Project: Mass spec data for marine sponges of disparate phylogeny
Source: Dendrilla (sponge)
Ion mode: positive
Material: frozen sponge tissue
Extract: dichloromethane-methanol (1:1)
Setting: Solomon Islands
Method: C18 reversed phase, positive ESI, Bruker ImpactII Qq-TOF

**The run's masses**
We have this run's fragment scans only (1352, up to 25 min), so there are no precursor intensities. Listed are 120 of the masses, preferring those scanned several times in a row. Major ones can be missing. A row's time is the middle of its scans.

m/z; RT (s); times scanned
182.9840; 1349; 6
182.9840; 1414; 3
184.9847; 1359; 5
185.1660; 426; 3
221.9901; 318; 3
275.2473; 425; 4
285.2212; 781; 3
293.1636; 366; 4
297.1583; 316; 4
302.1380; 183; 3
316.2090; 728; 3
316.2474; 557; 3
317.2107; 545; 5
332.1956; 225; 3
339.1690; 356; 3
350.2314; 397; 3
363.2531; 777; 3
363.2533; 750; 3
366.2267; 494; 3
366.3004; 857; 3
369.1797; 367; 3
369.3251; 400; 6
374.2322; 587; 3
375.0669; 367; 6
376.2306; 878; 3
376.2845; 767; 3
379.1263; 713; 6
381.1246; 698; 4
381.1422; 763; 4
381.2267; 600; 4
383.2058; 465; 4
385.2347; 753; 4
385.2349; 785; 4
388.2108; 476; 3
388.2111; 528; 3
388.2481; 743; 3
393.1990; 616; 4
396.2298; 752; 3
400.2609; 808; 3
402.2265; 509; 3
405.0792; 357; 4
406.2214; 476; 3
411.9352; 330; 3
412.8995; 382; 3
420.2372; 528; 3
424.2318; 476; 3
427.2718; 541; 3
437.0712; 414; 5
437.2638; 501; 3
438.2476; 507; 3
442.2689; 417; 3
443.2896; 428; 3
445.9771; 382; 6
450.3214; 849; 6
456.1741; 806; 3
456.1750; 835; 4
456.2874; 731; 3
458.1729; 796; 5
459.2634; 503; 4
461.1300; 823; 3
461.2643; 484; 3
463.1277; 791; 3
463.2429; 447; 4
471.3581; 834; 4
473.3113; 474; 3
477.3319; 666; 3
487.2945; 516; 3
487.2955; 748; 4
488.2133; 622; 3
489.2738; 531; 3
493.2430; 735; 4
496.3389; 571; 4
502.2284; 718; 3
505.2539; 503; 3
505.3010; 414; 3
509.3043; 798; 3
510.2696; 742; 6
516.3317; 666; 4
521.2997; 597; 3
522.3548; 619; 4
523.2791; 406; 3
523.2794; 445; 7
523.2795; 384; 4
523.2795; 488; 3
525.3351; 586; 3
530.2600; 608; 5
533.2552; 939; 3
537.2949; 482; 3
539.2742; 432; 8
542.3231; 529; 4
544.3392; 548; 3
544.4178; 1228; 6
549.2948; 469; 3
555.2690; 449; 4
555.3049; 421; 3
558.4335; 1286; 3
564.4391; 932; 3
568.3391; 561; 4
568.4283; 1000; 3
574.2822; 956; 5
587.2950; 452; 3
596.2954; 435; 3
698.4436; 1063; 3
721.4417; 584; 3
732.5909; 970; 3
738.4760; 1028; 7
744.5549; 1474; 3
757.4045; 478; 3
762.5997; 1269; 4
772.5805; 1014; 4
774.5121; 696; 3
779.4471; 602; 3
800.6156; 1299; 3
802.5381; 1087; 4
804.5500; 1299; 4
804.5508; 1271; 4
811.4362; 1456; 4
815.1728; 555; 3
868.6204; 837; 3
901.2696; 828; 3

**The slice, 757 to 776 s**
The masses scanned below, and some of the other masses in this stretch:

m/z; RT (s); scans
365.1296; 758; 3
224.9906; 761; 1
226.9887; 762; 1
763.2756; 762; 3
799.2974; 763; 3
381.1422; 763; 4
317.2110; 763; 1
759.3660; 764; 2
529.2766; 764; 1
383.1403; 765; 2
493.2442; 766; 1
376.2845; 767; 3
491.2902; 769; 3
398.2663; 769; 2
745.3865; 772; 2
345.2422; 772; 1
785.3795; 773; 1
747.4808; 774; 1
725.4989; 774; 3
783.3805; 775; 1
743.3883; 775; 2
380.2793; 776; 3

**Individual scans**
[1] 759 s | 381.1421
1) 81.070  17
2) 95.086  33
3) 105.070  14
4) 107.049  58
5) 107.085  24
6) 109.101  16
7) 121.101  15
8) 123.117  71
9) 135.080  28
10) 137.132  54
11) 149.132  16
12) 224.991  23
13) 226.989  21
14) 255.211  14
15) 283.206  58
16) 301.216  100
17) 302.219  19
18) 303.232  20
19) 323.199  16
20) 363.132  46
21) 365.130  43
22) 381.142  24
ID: Likely formula C20H29BrO2 ([M+H]+, ion C20H30BrO2+). Estimated probability 0.76.
Peak formulas, by exact mass: 81.070 C6H9+ | 95.086 C7H11+ | 105.070 C8H9+ | 107.049 C7H7O+ | 107.085 C8H11+ | 109.101 C8H13+ | 121.101 C9H13+ | 123.117 C9H15+ | 135.080 C9H11O+ | 137.132 C10H17+ | 149.132 C11H17+ | 224.991 C10H10BrO+ | 255.211 C19H27+ | 283.206 C20H27O+ | 301.216 C20H29O2+ | 363.132 C20H28BrO+ | 381.142 C20H30BrO2+ precursor

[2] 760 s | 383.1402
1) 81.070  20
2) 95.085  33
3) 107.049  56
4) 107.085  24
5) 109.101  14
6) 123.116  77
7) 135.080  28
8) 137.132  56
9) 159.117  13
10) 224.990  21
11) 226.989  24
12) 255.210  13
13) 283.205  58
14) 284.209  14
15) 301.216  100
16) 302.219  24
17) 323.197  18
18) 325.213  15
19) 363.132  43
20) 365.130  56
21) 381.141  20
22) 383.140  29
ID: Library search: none. No confident formula. Losses from the precursor: H2O to 365.130. Fragments with one fitting formula: 159.117 C12H15+, 137.132 C10H17+, 123.116 C9H15+, 109.101 C8H13+, 107.085 C8H11+, 95.085 C7H11+, 81.070 C6H9+.

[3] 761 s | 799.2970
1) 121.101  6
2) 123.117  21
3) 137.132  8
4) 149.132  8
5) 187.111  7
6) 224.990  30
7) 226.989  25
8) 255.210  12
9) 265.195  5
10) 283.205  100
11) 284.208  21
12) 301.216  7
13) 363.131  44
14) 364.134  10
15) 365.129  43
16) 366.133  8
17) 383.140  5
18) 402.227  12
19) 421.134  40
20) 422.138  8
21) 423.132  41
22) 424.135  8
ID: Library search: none. No confident formula. Fragments with one fitting formula: 149.132 C11H17+, 137.132 C10H17+, 123.117 C9H15+, 121.101 C9H13+.

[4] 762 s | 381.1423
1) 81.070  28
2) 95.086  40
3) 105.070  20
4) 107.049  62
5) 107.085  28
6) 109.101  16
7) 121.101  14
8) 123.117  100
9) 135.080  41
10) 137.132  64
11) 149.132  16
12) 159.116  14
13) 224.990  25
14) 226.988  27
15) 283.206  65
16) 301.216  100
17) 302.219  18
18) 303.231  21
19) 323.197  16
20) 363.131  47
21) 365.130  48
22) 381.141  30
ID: Likely formula C20H29BrO2 ([M+H]+, ion C20H30BrO2+). Estimated probability 0.76.
Peak formulas, by exact mass: 81.070 C6H9+ | 95.086 C7H11+ | 105.070 C8H9+ | 107.049 C7H7O+ | 107.085 C8H11+ | 109.101 C8H13+ | 121.101 C9H13+ | 123.117 C9H15+ | 135.080 C9H11O+ | 137.132 C10H17+ | 149.132 C11H17+ | 159.116 C12H15+ | 224.990 C10H10BrO+ | 283.206 C20H27O+ | 301.216 C20H29O2+ | 363.131 C20H28BrO+ | 381.141 C20H30BrO2+ precursor

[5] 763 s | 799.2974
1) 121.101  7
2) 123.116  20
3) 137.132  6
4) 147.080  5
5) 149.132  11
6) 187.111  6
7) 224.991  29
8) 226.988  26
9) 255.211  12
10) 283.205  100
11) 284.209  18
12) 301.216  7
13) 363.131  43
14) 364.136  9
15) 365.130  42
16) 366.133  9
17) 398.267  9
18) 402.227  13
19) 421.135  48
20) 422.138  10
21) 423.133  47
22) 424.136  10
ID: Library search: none. No confident formula. Fragments with one fitting formula: 149.132 C11H17+, 123.116 C9H15+, 121.101 C9H13+.

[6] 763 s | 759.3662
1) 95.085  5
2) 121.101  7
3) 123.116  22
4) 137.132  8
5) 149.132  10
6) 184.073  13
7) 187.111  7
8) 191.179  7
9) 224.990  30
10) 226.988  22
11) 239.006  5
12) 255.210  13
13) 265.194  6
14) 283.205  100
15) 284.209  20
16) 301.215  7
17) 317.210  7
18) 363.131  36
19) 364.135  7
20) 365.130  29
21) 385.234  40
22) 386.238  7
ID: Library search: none. No confident formula. Fragments with one fitting formula: 149.132 C11H17+, 137.132 C10H17+, 123.116 C9H15+, 121.101 C9H13+, 95.085 C7H11+.

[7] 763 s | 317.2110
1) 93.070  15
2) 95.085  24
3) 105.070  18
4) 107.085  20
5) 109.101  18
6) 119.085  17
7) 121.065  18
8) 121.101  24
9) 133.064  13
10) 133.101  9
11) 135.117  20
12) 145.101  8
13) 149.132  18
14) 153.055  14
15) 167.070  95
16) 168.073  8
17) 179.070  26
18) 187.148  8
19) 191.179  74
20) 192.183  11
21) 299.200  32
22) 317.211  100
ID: Ion formula C20H29O3+; adduct and structure open. Estimated probability 1.00.
Peak formulas, by exact mass: 93.070 C7H9+ | 95.085 C7H11+ | 105.070 C8H9+ | 107.085 C8H11+ | 109.101 C8H13+ | 119.085 C9H11+ | 121.065 C8H9O+ | 121.101 C9H13+ | 133.064 C9H9O+ | 133.101 C10H13+ | 135.117 C10H15+ | 145.101 C11H13+ | 149.132 C11H17+ | 153.055 C8H9O3+ | 167.070 C9H11O3+ | 179.070 C10H11O3+ | 187.148 C14H19+ | 191.179 C14H23+ | 299.200 C20H27O2+ | 317.211 C20H29O3+ precursor

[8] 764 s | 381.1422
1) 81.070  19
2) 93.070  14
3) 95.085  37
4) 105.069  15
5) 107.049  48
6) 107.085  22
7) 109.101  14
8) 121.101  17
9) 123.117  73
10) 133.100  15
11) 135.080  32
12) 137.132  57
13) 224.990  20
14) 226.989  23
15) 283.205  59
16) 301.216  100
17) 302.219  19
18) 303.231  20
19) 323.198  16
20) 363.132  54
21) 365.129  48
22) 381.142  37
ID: Likely formula C20H29BrO2 ([M+H]+, ion C20H30BrO2+). Estimated probability 0.76.
Peak formulas, by exact mass: 81.070 C6H9+ | 93.070 C7H9+ | 95.085 C7H11+ | 105.069 C8H9+ | 107.049 C7H7O+ | 107.085 C8H11+ | 109.101 C8H13+ | 121.101 C9H13+ | 123.117 C9H15+ | 133.100 C10H13+ | 135.080 C9H11O+ | 137.132 C10H17+ | 224.990 C10H10BrO+ | 283.205 C20H27O+ | 301.216 C20H29O2+ | 363.132 C20H28BrO+ | 381.142 C20H30BrO2+ precursor

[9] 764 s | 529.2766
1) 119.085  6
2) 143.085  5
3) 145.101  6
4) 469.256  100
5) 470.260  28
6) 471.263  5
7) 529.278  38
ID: Likely formula C28H42O8 ([M+Na]+, ion C28H42NaO8+). Estimated probability 0.92.
Peak formulas, by exact mass: 119.085 C9H11+ | 143.085 C11H11+ | 145.101 C11H13+ | 469.256 C26H38NaO6+ | 529.278 C28H42NaO8+ precursor

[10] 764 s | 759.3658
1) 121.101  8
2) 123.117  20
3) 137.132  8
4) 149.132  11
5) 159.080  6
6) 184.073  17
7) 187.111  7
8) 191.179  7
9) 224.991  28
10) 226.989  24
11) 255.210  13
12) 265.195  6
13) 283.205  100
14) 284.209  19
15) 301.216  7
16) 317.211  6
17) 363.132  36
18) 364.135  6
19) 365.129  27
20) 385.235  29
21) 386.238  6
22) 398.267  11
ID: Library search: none. No confident formula. Fragments with one fitting formula: 149.132 C11H17+, 137.132 C10H17+, 123.117 C9H15+, 121.101 C9H13+.

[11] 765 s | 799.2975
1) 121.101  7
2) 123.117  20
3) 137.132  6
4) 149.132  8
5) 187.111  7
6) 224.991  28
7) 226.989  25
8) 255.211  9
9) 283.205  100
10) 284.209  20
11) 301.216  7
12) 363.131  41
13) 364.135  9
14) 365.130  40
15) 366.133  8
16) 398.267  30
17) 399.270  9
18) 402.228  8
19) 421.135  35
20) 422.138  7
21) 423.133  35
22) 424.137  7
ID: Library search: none. No confident formula. Fragments with one fitting formula: 149.132 C11H17+, 137.132 C10H17+, 123.117 C9H15+, 121.101 C9H13+.

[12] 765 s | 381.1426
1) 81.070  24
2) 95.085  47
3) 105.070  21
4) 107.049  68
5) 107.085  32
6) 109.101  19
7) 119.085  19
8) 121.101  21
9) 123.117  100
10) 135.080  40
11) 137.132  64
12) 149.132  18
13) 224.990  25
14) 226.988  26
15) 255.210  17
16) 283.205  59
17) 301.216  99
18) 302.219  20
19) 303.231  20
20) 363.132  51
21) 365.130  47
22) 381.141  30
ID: Likely formula C20H29BrO2 ([M+H]+, ion C20H30BrO2+). Estimated probability 0.76.
Peak formulas, by exact mass: 81.070 C6H9+ | 95.085 C7H11+ | 105.070 C8H9+ | 107.049 C7H7O+ | 107.085 C8H11+ | 109.101 C8H13+ | 119.085 C9H11+ | 121.101 C9H13+ | 123.117 C9H15+ | 135.080 C9H11O+ | 137.132 C10H17+ | 149.132 C11H17+ | 224.990 C10H10BrO+ | 255.210 C19H27+ | 283.205 C20H27O+ | 301.216 C20H29O2+ | 363.132 C20H28BrO+ | 381.141 C20H30BrO2+ precursor

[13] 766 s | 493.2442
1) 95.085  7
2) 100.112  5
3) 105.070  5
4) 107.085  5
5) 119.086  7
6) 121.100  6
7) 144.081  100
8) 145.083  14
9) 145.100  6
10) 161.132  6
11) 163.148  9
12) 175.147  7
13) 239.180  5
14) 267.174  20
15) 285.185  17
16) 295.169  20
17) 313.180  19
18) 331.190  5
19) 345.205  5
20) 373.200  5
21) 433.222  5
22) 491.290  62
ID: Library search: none. No confident formula. Losses from the precursor: C6H12O6 to 313.180. Fragments with one fitting formula: 163.148 C12H19+, 161.132 C12H17+, 144.081 C10H10N+, 119.086 C9H11+, 95.085 C7H11+.

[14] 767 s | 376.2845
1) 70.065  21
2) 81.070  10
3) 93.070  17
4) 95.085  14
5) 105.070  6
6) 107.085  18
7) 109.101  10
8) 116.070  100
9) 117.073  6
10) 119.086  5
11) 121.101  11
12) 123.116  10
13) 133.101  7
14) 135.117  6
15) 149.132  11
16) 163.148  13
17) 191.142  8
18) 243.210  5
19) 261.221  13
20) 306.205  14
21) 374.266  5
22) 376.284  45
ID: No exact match. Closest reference: FA 18:3 amide of leucine ([M+H]+ 392.3159), shifted by -16.0313 (-CH4). Ion C23H38NO3+, neutral C23H37NO3. The scaffold is a hypothesis.
Peak formulas, by exact mass: 70.065 C4H8N+ | 81.070 C6H9+ | 93.070 C7H9+ | 95.085 C7H11+ | 105.070 C8H9+ | 107.085 C8H11+ | 109.101 C8H13+ | 116.070 C5H10NO2+ | 119.086 C9H11+ | 121.101 C9H13+ | 133.101 C10H13+ | 135.117 C10H15+ | 149.132 C11H17+ | 163.148 C12H19+ | 243.210 C18H27+ | 261.221 C18H29O+ | 376.284 C23H38NO3+ precursor

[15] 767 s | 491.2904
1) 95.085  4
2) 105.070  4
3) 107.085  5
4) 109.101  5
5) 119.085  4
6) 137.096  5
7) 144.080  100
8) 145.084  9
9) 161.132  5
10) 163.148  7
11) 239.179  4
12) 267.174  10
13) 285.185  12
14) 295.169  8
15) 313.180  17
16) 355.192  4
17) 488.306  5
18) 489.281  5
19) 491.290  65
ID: Ion formula probably C30H39N2O4+. Estimated probability 0.81.
Peak formulas, by exact mass: 95.085 C7H11+ | 105.070 C8H9+ | 107.085 C8H11+ | 109.101 C8H13+ | 119.085 C9H11+ | 137.096 C9H13O+ | 144.080 C10H10N+ | 161.132 C12H17+ | 163.148 C12H19+ | 239.179 C18H23+ | 267.174 C19H23O+ | 285.185 C19H25O2+ | 295.169 C20H23O2+ | 313.180 C20H25O3+ | 355.192 C22H27O4+ | 491.290 C30H39N2O4+ precursor

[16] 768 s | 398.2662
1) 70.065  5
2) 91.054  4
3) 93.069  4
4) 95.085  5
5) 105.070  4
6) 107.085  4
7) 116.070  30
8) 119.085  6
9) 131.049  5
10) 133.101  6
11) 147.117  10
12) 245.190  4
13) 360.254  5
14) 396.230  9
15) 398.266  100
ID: Elutes with scan 14, and the two masses fit one molecule, C23H37NO3, as [M+H]+ there and [M+Na]+ here. The ion is then C23H37NNaO3+.
Peak formulas, by exact mass: 70.065 C4H8N+ | 91.054 C7H7+ | 93.069 C7H9+ | 95.085 C7H11+ | 105.070 C8H9+ | 107.085 C8H11+ | 116.070 C5H10NO2+ | 119.085 C9H11+ | 131.049 C9H7O+ | 133.101 C10H13+ | 147.117 C11H15+ | 245.190 C17H25O+ | 360.254 C22H34NO3+ | 398.266 C23H37NNaO3+ precursor

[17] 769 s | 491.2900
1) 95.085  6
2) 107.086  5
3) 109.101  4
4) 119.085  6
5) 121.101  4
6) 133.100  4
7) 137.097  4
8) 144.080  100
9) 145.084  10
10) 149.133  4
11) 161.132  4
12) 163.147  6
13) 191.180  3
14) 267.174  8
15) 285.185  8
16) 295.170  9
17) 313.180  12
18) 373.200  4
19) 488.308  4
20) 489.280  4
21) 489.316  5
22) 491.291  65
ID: Ion formula probably C30H39N2O4+. Estimated probability 0.81.
Peak formulas, by exact mass: 95.085 C7H11+ | 107.086 C8H11+ | 109.101 C8H13+ | 119.085 C9H11+ | 121.101 C9H13+ | 137.097 C9H13O+ | 144.080 C10H10N+ | 163.147 C12H19+ | 267.174 C19H23O+ | 285.185 C19H25O2+ | 295.170 C20H23O2+ | 313.180 C20H25O3+ | 491.291 C30H39N2O4+ precursor

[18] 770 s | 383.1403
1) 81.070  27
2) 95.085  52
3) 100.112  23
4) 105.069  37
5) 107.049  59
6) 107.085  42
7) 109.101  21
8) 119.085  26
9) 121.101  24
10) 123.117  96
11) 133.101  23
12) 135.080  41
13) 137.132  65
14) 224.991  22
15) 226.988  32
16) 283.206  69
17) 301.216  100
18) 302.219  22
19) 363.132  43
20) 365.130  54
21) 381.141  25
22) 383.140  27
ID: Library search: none. No confident formula. Losses from the precursor: H2O to 365.130, HF to 363.132. Fragments with one fitting formula: 137.132 C10H17+, 133.101 C10H13+, 123.117 C9H15+, 121.101 C9H13+, 119.085 C9H11+, 109.101 C8H13+, 107.085 C8H11+, 105.069 C8H9+, 100.112 C6H14N+, 95.085 C7H11+, 81.070 C6H9+.

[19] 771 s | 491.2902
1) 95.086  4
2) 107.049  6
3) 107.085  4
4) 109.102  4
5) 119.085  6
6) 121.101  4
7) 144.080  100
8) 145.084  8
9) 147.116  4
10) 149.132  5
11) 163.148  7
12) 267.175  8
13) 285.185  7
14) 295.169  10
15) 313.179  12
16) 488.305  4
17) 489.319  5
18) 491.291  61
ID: Ion formula probably C30H39N2O4+. Estimated probability 0.81.
Peak formulas, by exact mass: 95.086 C7H11+ | 107.049 C7H7O+ | 107.085 C8H11+ | 109.102 C8H13+ | 119.085 C9H11+ | 121.101 C9H13+ | 144.080 C10H10N+ | 149.132 C11H17+ | 163.148 C12H19+ | 267.175 C19H23O+ | 285.185 C19H25O2+ | 295.169 C20H23O2+ | 313.179 C20H25O3+ | 491.291 C30H39N2O4+ precursor

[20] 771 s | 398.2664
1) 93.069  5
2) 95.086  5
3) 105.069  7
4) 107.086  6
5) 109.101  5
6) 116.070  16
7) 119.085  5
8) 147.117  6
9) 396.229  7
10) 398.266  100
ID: Appears at about the same time as scan 14, and the two masses fit one molecule, C23H37NO3, as [M+H]+ there and [M+Na]+ here. The ion is then C23H37NNaO3+.
Peak formulas, by exact mass: 93.069 C7H9+ | 95.086 C7H11+ | 105.069 C8H9+ | 107.086 C8H11+ | 109.101 C8H13+ | 116.070 C5H10NO2+ | 119.085 C9H11+ | 147.117 C11H15+ | 398.266 C23H37NNaO3+ precursor

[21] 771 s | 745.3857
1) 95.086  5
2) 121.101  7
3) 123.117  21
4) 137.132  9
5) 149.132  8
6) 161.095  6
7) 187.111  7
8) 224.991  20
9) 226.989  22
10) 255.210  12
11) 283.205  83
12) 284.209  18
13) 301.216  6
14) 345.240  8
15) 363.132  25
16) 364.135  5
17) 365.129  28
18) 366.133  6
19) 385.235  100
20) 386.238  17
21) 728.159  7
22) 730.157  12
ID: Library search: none. No confident formula. Fragments with one fitting formula: 149.132 C11H17+, 137.132 C10H17+, 123.117 C9H15+, 121.101 C9H13+, 95.086 C7H11+.

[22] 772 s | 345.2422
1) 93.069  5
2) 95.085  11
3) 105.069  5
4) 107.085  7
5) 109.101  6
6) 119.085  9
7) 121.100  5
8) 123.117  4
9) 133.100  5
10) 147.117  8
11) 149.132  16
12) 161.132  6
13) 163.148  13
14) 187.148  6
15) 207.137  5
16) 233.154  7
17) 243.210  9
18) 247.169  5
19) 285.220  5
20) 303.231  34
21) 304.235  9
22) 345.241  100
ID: Ion formula C22H33O3+; adduct and structure open. Estimated probability 0.99. Class: Prenol lipids.
Peak formulas, by exact mass: 93.069 C7H9+ | 95.085 C7H11+ | 105.069 C8H9+ | 107.085 C8H11+ | 109.101 C8H13+ | 119.085 C9H11+ | 121.100 C9H13+ | 123.117 C9H15+ | 133.100 C10H13+ | 147.117 C11H15+ | 149.132 C11H17+ | 161.132 C12H17+ | 163.148 C12H19+ | 187.148 C14H19+ | 207.137 C13H19O2+ | 233.154 C15H21O2+ | 243.210 C18H27+ | 247.169 C16H23O2+ | 285.220 C20H29O+ | 303.231 C20H31O2+ | 345.241 C22H33O3+ precursor

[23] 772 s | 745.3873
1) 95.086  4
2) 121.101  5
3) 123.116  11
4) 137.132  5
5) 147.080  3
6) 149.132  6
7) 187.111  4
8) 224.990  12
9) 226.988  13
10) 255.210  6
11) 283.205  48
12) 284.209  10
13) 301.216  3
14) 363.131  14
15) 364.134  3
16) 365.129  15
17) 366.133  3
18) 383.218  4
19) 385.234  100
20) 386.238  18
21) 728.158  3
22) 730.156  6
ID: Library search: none. No confident formula. Fragments with one fitting formula: 137.132 C10H17+, 123.116 C9H15+.

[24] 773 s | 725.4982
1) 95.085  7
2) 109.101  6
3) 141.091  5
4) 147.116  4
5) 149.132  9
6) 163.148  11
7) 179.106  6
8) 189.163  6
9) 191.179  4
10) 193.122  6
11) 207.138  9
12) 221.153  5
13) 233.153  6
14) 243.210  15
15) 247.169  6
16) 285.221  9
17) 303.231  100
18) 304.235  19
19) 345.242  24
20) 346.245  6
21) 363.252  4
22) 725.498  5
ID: Ion formula C44H69O8+; adduct and structure open. Estimated probability 0.98.
Peak formulas, by exact mass: 95.085 C7H11+ | 109.101 C8H13+ | 141.091 C8H13O2+ | 147.116 C11H15+ | 149.132 C11H17+ | 163.148 C12H19+ | 179.106 C11H15O2+ | 189.163 C14H21+ | 191.179 C14H23+ | 193.122 C12H17O2+ | 207.138 C13H19O2+ | 221.153 C14H21O2+ | 233.153 C15H21O2+ | 243.210 C18H27+ | 247.169 C16H23O2+ | 285.221 C20H29O+ | 303.231 C20H31O2+ | 345.242 C22H33O3+ | 363.252 C22H35O4+ | 725.498 C44H69O8+ precursor

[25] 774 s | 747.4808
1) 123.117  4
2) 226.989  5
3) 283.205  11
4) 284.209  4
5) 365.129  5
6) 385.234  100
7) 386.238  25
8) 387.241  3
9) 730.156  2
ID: Ion formula C44H68NaO8+; adduct and structure open. Estimated probability 0.96. Class: Benzene and substituted derivatives.
Peak formulas, by exact mass: 283.205 C20H27O+

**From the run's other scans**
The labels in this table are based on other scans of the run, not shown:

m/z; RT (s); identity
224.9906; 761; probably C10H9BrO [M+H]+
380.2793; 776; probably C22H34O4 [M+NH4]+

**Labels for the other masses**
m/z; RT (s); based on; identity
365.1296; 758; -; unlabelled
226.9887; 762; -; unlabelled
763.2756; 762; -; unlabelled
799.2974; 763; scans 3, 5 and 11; unlabelled
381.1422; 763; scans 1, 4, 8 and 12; probably C20H29BrO2 [M+H]+
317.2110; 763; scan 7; C20H29O3+
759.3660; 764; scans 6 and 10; unlabelled
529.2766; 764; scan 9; probably C28H42O8 [M+Na]+
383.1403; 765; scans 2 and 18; unlabelled
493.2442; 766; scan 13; unlabelled
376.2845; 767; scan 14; probably C23H37NO3 [M+H]+
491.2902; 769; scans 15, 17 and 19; tentatively C30H39N2O4+
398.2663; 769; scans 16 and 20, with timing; probably [M+Na]+ of the molecule that gives 376.2845 (C23H37NO3)
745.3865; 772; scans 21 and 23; unlabelled
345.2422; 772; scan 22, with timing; probably [M+H-H2O]+ of the molecule that gives 380.2793 (C22H34O4)
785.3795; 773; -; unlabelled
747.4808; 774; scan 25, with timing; probably [2M+Na]+ of the molecule that gives 380.2793 (C22H34O4)
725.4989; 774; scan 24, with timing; probably [2M+H]+ of the molecule that gives 380.2793 (C22H34O4)
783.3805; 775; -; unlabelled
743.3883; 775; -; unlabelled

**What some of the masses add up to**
- At 767 s, 2 masses probably come from one molecule, C23H37NO3: 376.2845 [M+H]+ and 398.2663 [M+Na]+.
- At 776 s, 4 masses probably come from one molecule, C22H34O4: 380.2793 [M+NH4]+, 345.2422 [M+H-H2O]+, 725.4989 [2M+H]+ and 747.4808 [2M+Na]+.